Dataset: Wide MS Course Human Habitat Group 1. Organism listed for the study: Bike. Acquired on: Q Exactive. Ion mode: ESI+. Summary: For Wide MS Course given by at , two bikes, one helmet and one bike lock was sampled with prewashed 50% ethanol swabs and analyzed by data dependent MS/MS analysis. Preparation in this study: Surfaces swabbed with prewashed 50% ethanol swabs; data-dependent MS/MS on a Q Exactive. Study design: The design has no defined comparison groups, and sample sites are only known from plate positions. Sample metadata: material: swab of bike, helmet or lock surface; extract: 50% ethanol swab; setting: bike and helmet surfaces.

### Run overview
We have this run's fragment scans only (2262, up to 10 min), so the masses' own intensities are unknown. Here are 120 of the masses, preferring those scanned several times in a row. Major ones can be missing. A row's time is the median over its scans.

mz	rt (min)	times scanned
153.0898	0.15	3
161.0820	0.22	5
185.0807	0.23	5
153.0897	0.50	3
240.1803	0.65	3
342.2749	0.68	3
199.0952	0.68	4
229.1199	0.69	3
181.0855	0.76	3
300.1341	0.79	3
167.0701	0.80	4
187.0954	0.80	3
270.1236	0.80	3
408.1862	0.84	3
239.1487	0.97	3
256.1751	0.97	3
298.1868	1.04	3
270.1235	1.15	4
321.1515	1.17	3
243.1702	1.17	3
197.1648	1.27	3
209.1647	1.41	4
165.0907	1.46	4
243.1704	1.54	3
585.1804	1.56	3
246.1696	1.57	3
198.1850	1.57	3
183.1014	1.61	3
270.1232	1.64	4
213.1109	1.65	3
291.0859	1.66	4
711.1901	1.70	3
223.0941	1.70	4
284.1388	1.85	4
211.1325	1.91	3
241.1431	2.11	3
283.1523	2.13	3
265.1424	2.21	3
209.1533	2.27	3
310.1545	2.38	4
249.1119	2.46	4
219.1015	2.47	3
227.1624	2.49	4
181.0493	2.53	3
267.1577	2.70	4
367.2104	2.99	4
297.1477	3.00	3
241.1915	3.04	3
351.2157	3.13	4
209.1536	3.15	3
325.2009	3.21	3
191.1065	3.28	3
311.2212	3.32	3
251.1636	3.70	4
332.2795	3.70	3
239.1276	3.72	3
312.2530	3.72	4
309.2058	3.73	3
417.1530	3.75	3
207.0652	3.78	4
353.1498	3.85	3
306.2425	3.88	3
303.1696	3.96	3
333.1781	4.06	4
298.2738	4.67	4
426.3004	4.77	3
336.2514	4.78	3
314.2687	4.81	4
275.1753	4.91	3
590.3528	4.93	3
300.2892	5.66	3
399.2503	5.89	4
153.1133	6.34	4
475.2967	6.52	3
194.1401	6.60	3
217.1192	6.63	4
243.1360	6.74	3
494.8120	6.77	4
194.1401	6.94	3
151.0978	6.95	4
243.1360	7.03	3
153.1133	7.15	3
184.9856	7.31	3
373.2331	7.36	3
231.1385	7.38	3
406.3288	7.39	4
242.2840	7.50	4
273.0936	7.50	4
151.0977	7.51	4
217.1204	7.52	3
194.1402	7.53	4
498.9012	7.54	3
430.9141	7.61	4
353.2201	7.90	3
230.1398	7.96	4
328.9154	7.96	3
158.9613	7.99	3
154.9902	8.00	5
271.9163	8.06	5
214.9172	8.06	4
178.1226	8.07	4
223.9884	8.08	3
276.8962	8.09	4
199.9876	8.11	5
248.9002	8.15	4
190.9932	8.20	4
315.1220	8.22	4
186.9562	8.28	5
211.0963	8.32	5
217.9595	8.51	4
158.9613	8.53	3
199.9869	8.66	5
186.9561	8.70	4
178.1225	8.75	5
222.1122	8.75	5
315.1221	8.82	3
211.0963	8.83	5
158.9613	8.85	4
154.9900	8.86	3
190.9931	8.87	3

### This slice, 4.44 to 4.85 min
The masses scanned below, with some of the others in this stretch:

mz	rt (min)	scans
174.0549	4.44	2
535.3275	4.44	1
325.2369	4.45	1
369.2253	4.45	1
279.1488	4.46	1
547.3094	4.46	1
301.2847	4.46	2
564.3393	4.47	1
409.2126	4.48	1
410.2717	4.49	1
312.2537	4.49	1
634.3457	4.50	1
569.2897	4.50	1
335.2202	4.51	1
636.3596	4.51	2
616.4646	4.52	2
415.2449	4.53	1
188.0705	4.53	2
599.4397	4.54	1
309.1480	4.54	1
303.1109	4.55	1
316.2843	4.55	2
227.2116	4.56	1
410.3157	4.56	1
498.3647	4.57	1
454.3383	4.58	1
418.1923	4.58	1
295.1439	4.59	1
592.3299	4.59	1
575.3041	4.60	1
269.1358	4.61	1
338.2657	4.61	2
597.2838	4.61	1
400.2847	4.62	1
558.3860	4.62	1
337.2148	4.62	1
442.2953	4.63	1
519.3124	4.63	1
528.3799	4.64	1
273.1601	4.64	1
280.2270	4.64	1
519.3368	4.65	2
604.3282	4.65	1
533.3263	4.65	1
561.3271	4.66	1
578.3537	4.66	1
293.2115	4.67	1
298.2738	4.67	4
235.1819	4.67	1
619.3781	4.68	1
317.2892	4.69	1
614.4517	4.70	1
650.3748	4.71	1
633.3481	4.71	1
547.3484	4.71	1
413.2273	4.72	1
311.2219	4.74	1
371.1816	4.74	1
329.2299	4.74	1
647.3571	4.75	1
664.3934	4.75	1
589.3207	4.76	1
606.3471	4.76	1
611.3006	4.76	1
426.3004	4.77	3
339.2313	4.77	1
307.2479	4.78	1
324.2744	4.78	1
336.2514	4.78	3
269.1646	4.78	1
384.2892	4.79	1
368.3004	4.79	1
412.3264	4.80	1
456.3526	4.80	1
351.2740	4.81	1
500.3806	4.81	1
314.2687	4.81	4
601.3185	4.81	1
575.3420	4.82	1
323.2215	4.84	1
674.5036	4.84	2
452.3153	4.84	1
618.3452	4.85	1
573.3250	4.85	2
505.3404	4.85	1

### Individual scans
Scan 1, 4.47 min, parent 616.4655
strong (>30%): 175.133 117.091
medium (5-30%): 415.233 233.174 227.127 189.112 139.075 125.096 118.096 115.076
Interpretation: [M+NH4]+ of C30H62O11; a weak lead is PPG (10), CC(O)COC(C)COC(C)COC(C)COC(C)COC(C)COC(C)COC(C)COC(C)COC(C)CO or something close to it. This scan alone may not settle the call. Confidence 0.52.
Candidates for C30H62O11 [M+NH4]+, with the chance of each:
- PPG (10), CC(O)COC(C)COC(C)COC(C)COC(C)COC(C)COC(C)COC(C)COC(C)COC(C)CO (31%)
- CC(O)COC(C)COC(C)COC(C)COC(C)COCC(C)OCC(C)OCC(C)OCC(C)OCC(C)O (3%)
- other (66%)
Fragment ions:
- m/z 233.174 C12H25O4+
- m/z 227.127 C12H19O4+
- m/z 189.112 C9H17O4+
- m/z 175.133 C9H19O3+
- m/z 139.075 C8H11O2+
- m/z 125.096 C8H13O+
- m/z 117.091 C6H13O2+
- m/z 115.076 C6H11O2+

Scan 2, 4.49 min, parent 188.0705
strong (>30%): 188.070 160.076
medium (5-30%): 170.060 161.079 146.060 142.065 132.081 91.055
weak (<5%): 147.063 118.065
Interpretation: Composition C11H10NO2+; not identified further. Confidence 1.00.
Fragment ions:
- m/z 188.070 precursor
- m/z 170.060 C11H8NO+
- m/z 160.076 C10H10NO+
- m/z 146.060 C9H8NO+
- m/z 142.065 C10H8N+
- m/z 132.081 C9H10N+
- m/z 118.065 C8H8N+
- m/z 91.055 C7H7+

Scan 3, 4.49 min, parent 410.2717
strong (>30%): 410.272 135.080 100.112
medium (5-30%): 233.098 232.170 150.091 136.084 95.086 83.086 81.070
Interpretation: Ranked ion formulas (unconfirmed): C23H40NO3S+ 0.63. Top candidate: [M+H]+ of C23H39NO3S. Under C23H40NO3S+: assigned product ions: 232.170 C15H22NO+, 150.091 C9H12NO+, 135.080 C9H11O+, 100.112 C6H14N+, 95.086 C7H11+, 83.086 C6H11+, 81.070 C6H9+.

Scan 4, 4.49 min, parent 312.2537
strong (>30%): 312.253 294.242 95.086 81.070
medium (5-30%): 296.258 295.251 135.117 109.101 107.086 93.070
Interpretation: Composition C18H34NO3+; not identified further. Confidence 1.00.
Fragment ions:
- m/z 312.253 precursor
- m/z 294.242 C18H32NO2+
- m/z 135.117 C10H15+
- m/z 109.101 C8H13+
- m/z 107.086 C8H11+
- m/z 95.086 C7H11+
- m/z 93.070 C7H9+
- m/z 81.070 C6H9+

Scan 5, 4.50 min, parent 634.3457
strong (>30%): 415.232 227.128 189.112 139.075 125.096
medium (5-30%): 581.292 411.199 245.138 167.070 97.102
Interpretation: Best ion formula, uncertain: C30H52NO13+. Confidence 0.69.
Fragment ions:
- m/z 415.232 C21H35O8+
- m/z 411.199 C21H31O8+
- m/z 245.138 C12H21O5+
- m/z 227.128 C12H19O4+
- m/z 189.112 C9H17O4+
- m/z 167.070 C9H11O3+
- m/z 139.075 C8H11O2+
- m/z 125.096 C8H13O+
- m/z 97.102 C7H13+

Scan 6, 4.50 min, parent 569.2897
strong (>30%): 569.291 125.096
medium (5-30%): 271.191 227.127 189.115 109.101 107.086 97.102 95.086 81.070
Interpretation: Ranked ion formulas (unconfirmed): C36H41O6+ 0.53. Under C36H41O6+: fragments: 271.191 C15H27O4+, 227.127 C12H19O4+, 125.096 C8H13O+, 109.101 C8H13+, 107.086 C8H11+, 97.102 C7H13+, 95.086 C7H11+, 81.070 C6H9+.

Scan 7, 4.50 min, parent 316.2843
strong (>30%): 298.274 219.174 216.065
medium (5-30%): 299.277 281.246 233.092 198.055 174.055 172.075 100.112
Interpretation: Ion C18H38NO3+, likely [M+H]+ of C18H37NO3; structure open. Some main peaks are unassigned, so the spectrum may be mixed.

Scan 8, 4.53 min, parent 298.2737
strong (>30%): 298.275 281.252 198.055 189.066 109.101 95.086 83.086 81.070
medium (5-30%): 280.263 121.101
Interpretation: Composition C18H36NO2+; not identified further. Confidence 0.99.
Fragment ions:
- m/z 298.275 precursor
- m/z 280.263 C18H34NO+
- m/z 121.101 C9H13+
- m/z 109.101 C8H13+
- m/z 95.086 C7H11+
- m/z 83.086 C6H11+
- m/z 81.070 C6H9+

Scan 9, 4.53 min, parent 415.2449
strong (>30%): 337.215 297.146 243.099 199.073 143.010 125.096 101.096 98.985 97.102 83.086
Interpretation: Tentatively bis(2-butoxyethyl) 2-(3-hydroxybutoxy)ethyl phosphate, CCCCOCCOP(=O)(OCCOCCCC)OCCOCCC(C)O (C18H39O8P, [M+H]+). Confidence 0.53. Likely class: Organic phosphoric acids and derivatives.
Candidates for C18H39O8P [M+H]+, with the chance of each:
- bis(2-butoxyethyl) 2-(3-hydroxybutoxy)ethyl phosphate, CCCCOCCOP(=O)(OCCOCCCC)OCCOCCC(C)O (53%)
- bis(2-butoxyethyl) 2-(4-hydroxybutoxy)ethyl phosphate, CCCCOCCOP(=O)(OCCOCCCC)OCCOCCCCO (10%)
- bis(2-butoxyethyl) 2-(1-hydroxybutoxy)ethyl phosphate, CCCCOCCOP(=O)(OCCOCCCC)OCCOC(O)CCC (5%)
- bis(2-butoxyethyl) 2-(2-hydroxybutoxy)ethyl phosphate, CCCCOCCOP(=O)(OCCOCCCC)OCCOCC(O)CC (in silico) (4%)
- other (28%)
Fragment ions:
- m/z 337.215 C16H34O5P+
- m/z 297.146 C12H26O6P+
- m/z 243.099 C8H20O6P+
- m/z 199.073 C6H16O5P+
- m/z 143.010 C2H8O5P+
- m/z 125.096 C8H13O+
- m/z 101.096 C6H13O+
- m/z 98.985 H4O4P+
- m/z 97.102 C7H13+
- m/z 83.086 C6H11+

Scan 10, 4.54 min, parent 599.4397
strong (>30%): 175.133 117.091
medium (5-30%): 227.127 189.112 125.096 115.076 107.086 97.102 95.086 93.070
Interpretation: Elutes with scan 1, and the two masses fit one molecule, C30H62O11, as [M+NH4]+ there and [M+H]+ here. From this scan alone: Low-mass fragments fit 125.096 C8H13O+, 117.091 C6H13O2+, 115.076 C6H11O2+, 107.086 C8H11+, 97.102 C7H13+, 95.086 C7H11+, 93.070 C7H9+. Ranked ion formulas (unconfirmed): C36H59N2O5+ 0.10.

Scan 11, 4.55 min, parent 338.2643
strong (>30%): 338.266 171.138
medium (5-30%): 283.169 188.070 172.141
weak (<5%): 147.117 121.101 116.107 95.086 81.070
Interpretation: Appears at about the same time as scan 7, and the two masses fit one molecule, C18H37NO3, as [M+H]+ there and [M+Na]+ here. Without that clue: Ranked ion formulas (unconfirmed): C15H36N3O5+ 0.08.

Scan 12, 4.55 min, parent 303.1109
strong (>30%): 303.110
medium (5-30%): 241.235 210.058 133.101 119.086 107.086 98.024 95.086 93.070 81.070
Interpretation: Composition C17H16N2NaO2+; not identified further. Another ion of the same compound would help confirm this.

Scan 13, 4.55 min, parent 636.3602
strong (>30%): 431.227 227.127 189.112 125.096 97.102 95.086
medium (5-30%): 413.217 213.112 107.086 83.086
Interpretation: Ion C30H54NO13+, likely [M+NH4]+ of C30H50O13; structure open. Confidence 0.95.
Fragment ions:
- m/z 431.227 C21H35O9+
- m/z 413.217 C21H33O8+
- m/z 227.127 C12H19O4+
- m/z 213.112 C11H17O4+
- m/z 189.112 C9H17O4+
- m/z 125.096 C8H13O+
- m/z 107.086 C8H11+
- m/z 97.102 C7H13+
- m/z 95.086 C7H11+
- m/z 83.086 C6H11+

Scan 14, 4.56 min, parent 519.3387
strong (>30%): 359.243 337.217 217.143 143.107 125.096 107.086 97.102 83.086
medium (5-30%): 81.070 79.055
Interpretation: Low-mass fragments fit 143.107 C8H15O2+, 125.096 C8H13O+, 107.086 C8H11+, 97.102 C7H13+, 83.086 C6H11+, 81.070 C6H9+, 79.055 C6H7+.

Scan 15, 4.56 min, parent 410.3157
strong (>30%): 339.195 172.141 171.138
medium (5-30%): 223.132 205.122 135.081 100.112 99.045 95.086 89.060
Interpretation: Low-mass fragments fit 171.138 C10H19O2+, 135.081 C9H11O+, 100.112 C6H14N+, 99.045 C5H7O2+, 95.086 C7H11+, 89.060 C4H9O2+. Commonly read as 89.060 (polyethylene glycol unit), though other structures fit.

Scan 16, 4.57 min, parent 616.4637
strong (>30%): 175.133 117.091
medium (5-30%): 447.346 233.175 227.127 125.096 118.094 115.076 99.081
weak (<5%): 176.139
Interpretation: Tentatively PPG (10), CC(O)COC(C)COC(C)COC(C)COC(C)COC(C)COC(C)COC(C)COC(C)COC(C)CO (C30H62O11, [M+NH4]+). Confidence 0.67.
Candidates for C30H62O11 [M+NH4]+, with the chance of each:
- PPG (10), CC(O)COC(C)COC(C)COC(C)COC(C)COC(C)COC(C)COC(C)COC(C)COC(C)CO (67%)
- CC(O)COC(C)COC(C)COC(C)COC(C)COCC(C)OCC(C)OCC(C)OCC(C)OCC(C)O (7%)
- other (26%)
Fragment ions:
- m/z 233.175 C12H25O4+
- m/z 227.127 C12H19O4+
- m/z 175.133 C9H19O3+
- m/z 125.096 C8H13O+
- m/z 117.091 C6H13O2+
- m/z 115.076 C6H11O2+
- m/z 99.081 C6H11O+

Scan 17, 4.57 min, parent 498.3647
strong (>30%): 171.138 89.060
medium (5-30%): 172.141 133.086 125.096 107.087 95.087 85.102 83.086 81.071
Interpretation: Low-mass fragments fit 133.086 C6H13O3+, 125.096 C8H13O+, 89.060 C4H9O2+, 85.102 C6H13+, 83.086 C6H11+. Commonly read as 133.086 (polyethylene glycol unit), 89.060 (polyethylene glycol unit), though other structures fit.

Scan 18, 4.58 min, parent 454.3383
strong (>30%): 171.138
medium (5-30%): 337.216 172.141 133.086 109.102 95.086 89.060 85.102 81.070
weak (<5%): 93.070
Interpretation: Low-mass fragments fit 171.138 C10H19O2+, 133.086 C6H13O3+, 109.102 C8H13+, 95.086 C7H11+, 89.060 C4H9O2+, 85.102 C6H13+, 81.070 C6H9+. Commonly read as 89.060 (polyethylene glycol unit), though other structures fit.

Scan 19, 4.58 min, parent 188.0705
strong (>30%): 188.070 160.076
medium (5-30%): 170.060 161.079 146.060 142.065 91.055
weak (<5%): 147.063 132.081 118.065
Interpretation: Composition C11H10NO2+; not identified further. Confidence 1.00.
Fragment ions:
- m/z 188.070 precursor
- m/z 170.060 C11H8NO+
- m/z 160.076 C10H10NO+
- m/z 146.060 C9H8NO+
- m/z 142.065 C10H8N+
- m/z 132.081 C9H10N+
- m/z 118.065 C8H8N+
- m/z 91.055 C7H7+

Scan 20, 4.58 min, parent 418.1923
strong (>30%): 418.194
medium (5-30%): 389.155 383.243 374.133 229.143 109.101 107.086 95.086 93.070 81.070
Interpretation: Ranked ion formulas (unconfirmed): C15H32NO12+ 0.68. Under C15H32NO12+: peaks explained: 229.143 C12H21O4+, 109.101 C8H13+, 107.086 C8H11+, 95.086 C7H11+, 93.070 C7H9+, 81.070 C6H9+.

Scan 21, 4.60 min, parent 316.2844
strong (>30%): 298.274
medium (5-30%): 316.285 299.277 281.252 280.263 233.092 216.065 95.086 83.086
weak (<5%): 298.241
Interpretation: Ion C18H38NO3+, likely [M+H]+ of C18H37NO3; structure open. Confidence 0.91.
Fragment ions:
- m/z 316.285 precursor
- m/z 298.274 C18H36NO2+
- m/z 280.263 C18H34NO+
- m/z 95.086 C7H11+
- m/z 83.086 C6H11+

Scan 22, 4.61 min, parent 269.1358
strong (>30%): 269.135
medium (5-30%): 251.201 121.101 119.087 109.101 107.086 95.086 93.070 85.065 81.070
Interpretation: Best ion formula, uncertain: C12H22NaO5+. Confidence 0.56.
Fragment ions:
- m/z 269.135 precursor
- m/z 121.101 C9H13+
- m/z 109.101 C8H13+
- m/z 107.086 C8H11+
- m/z 95.086 C7H11+
- m/z 93.070 C7H9+
- m/z 85.065 C5H9O+
- m/z 81.070 C6H9+

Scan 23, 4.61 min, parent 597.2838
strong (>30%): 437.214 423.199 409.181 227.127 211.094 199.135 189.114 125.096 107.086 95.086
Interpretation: Low-mass fragments fit 125.096 C8H13O+, 107.086 C8H11+, 95.086 C7H11+.

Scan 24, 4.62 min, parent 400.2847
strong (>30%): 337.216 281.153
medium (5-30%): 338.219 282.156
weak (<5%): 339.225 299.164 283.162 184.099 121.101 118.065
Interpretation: Ion C25H38NO3+, likely [M+NH4]+ of C25H34O3; structure open. Some main peaks are unassigned, so the spectrum may be mixed.

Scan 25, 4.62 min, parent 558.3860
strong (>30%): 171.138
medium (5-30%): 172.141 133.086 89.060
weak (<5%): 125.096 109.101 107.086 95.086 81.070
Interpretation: Low-mass fragments fit 133.086 C6H13O3+, 89.060 C4H9O2+.

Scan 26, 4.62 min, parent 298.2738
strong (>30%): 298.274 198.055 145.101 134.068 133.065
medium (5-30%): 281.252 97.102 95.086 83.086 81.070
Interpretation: Ion C18H36NO2+, likely [M+NH4]+ of C18H32O2; structure open. Confidence 0.78.
Fragment ions:
- m/z 298.274 precursor
- m/z 145.101 C11H13+
- m/z 97.102 C7H13+
- m/z 95.086 C7H11+
- m/z 83.086 C6H11+
- m/z 81.070 C6H9+

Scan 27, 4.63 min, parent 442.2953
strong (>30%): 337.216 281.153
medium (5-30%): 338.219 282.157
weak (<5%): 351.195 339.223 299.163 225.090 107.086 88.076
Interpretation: Ion C27H40NO4+, likely [M+NH4]+ of C27H36O4; structure open. Confidence 0.79.
Fragment ions:
- m/z 337.216 C23H29O2+
- m/z 281.153 C19H21O2+

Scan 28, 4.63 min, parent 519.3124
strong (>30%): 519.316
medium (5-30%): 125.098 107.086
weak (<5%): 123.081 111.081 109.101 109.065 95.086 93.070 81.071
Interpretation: Low-mass fragments fit 123.081 C8H11O+, 111.081 C7H11O+, 109.101 C8H13+, 109.065 C7H9O+, 107.086 C8H11+, 95.086 C7H11+, 93.070 C7H9+.

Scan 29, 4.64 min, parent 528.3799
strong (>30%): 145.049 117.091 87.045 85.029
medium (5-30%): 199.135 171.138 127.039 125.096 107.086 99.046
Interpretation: Low-mass fragments fit 171.138 C10H19O2+, 127.039 C6H7O3+, 125.096 C8H13O+, 117.091 C6H13O2+, 107.086 C8H11+, 87.045 C4H7O2+, 85.029 C4H5O2+. Ranked ion formulas (unconfirmed): C31H50N3O4+ 0.17.

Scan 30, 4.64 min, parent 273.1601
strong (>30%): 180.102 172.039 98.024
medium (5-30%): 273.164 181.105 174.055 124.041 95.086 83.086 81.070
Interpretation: Low-mass fragments fit 98.024 C4H4NO2+, 95.086 C7H11+, 83.086 C6H11+, 81.070 C6H9+. Ranked ion formulas (unconfirmed): C16H21N2O2+ 0.45.

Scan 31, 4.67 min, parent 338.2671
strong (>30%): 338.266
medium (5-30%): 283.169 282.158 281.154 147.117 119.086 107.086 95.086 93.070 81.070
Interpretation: Appears at about the same time as scan 7, and the two masses fit one molecule, C18H37NO3, as [M+H]+ there and [M+Na]+ here. Going by this scan only: Low-mass fragments fit 147.117 C11H15+, 119.086 C9H11+, 107.086 C8H11+, 95.086 C7H11+, 93.070 C7H9+, 81.070 C6H9+.

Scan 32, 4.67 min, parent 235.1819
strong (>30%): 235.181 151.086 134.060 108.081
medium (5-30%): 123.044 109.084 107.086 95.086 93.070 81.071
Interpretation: Low-mass fragments fit 151.086 C8H11N2O+, 108.081 C7H10N+, 107.086 C8H11+, 95.086 C7H11+, 93.070 C7H9+, 81.071 C6H9+.

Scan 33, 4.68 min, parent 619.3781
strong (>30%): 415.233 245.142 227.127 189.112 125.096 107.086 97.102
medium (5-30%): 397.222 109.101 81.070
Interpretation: Best ion formula, uncertain: C30H55N2O11+. Another ion of the same compound would help confirm this. Confidence 0.74.
Fragment ions:
- m/z 415.233 C21H35O8+
- m/z 397.222 C21H33O7+
- m/z 245.142 C15H19NO2+•
- m/z 227.127 C12H19O4+
- m/z 189.112 C9H17O4+
- m/z 125.096 C8H13O+
- m/z 109.101 C8H13+
- m/z 107.086 C8H11+
- m/z 97.102 C7H13+
- m/z 81.070 C6H9+

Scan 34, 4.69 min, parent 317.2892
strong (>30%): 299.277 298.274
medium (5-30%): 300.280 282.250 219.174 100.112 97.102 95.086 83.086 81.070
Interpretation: Low-mass fragments fit 100.112 C6H14N+, 97.102 C7H13+, 95.086 C7H11+, 83.086 C6H11+, 81.070 C6H9+.

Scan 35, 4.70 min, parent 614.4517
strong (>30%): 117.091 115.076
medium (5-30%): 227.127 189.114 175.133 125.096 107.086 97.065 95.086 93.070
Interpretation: Low-mass fragments fit 125.096 C8H13O+, 117.091 C6H13O2+, 115.076 C6H11O2+, 107.086 C8H11+, 97.065 C6H9O+, 95.086 C7H11+, 93.070 C7H9+. Ranked ion formulas (unconfirmed): C36H60N3O5+ 0.24.

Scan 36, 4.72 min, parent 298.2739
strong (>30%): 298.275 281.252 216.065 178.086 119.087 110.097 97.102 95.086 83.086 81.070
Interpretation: Composition C18H36NO2+; not identified further. Confidence 0.99.
Fragment ions:
- m/z 298.275 precursor
- m/z 110.097 C7H12N+
- m/z 97.102 C7H13+
- m/z 95.086 C7H11+
- m/z 83.086 C6H11+
- m/z 81.070 C6H9+

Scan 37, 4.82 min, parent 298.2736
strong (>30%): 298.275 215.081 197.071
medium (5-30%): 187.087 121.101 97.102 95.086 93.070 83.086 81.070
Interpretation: Ion C18H36NO2+, likely [M+NH4]+ of C18H32O2; structure open. Some main peaks are unassigned, so the spectrum may be mixed.

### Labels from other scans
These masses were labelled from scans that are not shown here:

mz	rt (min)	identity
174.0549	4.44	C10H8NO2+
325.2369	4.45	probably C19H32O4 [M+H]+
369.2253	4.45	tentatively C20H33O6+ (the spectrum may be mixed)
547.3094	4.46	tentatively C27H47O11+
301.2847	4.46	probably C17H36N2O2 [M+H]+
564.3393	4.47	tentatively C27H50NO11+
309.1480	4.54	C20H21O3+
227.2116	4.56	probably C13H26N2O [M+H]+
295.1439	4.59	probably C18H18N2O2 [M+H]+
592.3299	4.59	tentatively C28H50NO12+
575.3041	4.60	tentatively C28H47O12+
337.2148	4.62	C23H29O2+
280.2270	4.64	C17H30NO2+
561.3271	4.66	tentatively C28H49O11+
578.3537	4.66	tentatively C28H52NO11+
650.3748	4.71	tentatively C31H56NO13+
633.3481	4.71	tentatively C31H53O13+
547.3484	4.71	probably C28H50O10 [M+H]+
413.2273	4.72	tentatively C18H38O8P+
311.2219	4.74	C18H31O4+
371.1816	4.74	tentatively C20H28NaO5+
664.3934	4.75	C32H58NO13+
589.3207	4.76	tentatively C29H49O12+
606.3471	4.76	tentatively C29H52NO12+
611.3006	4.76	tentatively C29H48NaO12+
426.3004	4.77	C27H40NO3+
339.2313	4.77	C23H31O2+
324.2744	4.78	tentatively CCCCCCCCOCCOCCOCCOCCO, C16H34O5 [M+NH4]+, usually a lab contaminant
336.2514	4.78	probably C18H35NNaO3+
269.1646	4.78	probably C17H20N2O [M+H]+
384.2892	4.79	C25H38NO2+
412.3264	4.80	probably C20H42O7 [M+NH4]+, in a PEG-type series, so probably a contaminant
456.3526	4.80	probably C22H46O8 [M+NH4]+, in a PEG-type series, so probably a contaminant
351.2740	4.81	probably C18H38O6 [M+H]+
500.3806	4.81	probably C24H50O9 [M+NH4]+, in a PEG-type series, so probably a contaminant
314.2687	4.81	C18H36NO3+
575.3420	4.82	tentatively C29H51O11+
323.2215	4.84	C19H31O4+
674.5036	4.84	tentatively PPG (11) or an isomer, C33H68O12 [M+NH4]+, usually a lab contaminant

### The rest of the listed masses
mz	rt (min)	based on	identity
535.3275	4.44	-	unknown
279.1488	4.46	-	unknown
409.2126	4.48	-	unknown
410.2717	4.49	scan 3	unknown
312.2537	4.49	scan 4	C18H34NO3+
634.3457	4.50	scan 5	tentatively C30H52NO13+
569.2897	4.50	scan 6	unknown
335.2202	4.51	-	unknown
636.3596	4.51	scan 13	probably C30H50O13 [M+NH4]+
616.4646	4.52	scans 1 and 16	tentatively PPG (10) or an isomer, C30H62O11 [M+NH4]+, usually a lab contaminant
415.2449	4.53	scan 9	tentatively bis(2-butoxyethyl) 2-(3-hydroxybutoxy)ethyl phosphate, C18H39O8P [M+H]+, usually a lab contaminant
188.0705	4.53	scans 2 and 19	C11H10NO2+
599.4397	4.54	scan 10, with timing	probably [M+H]+ of the molecule that gives 616.4646 (tentatively PPG (10) or an isomer), usually a lab contaminant
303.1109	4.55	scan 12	probably C17H16N2NaO2+
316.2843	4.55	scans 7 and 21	probably C18H37NO3 [M+H]+ (the spectrum may be mixed)
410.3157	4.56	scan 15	unknown
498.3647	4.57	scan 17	unknown
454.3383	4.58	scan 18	unknown
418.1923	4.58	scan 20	unknown
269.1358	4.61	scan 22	tentatively C12H22NaO5+
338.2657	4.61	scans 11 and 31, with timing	probably [M+Na]+ of the molecule that gives 316.2843 (C18H37NO3)
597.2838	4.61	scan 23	unknown
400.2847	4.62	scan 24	probably C25H34O3 [M+NH4]+ (the spectrum may be mixed)
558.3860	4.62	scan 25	unknown
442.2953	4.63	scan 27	probably C27H36O4 [M+NH4]+
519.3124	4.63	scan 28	unknown
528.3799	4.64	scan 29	unknown
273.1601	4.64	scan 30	unknown
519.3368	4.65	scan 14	unknown
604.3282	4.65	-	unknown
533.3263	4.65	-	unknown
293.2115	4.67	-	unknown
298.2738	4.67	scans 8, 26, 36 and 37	probably C18H32O2 [M+NH4]+
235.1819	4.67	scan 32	unknown
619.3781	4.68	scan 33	tentatively C30H55N2O11+
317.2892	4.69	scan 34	unknown
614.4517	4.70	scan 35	unknown
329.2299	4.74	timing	probably [M+Na]+ of the molecule that gives 324.2744 (tentatively CCCCCCCCOCCOCCOCCOCCO), usually a lab contaminant
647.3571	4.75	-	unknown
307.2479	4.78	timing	probably [M+H]+ of the molecule that gives 324.2744 (tentatively CCCCCCCCOCCOCCOCCOCCO), usually a lab contaminant
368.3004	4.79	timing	probably [M+NH4]+ of the molecule that gives 351.2740 (C18H38O6)
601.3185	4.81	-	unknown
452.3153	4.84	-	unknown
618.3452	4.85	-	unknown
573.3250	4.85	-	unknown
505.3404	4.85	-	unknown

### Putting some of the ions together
- At 4.52 min, 2 masses probably come from one molecule, tentatively PPG (10) or an isomer (C30H62O11), usually a lab contaminant: 616.4646 [M+NH4]+ and 599.4397 [M+H]+.
- At 4.55 min, 2 masses probably come from one molecule, C18H37NO3: 316.2843 [M+H]+ and 338.2657 [M+Na]+.
- At 4.78 min, 3 masses probably come from one molecule, tentatively CCCCCCCCOCCOCCOCCOCCO (C16H34O5), usually a lab contaminant: 324.2744 [M+NH4]+, 307.2479 [M+H]+ and 329.2299 [M+Na]+.
- At 4.81 min, 2 masses probably come from one molecule, C18H38O6: 351.2740 [M+H]+ and 368.3004 [M+NH4]+.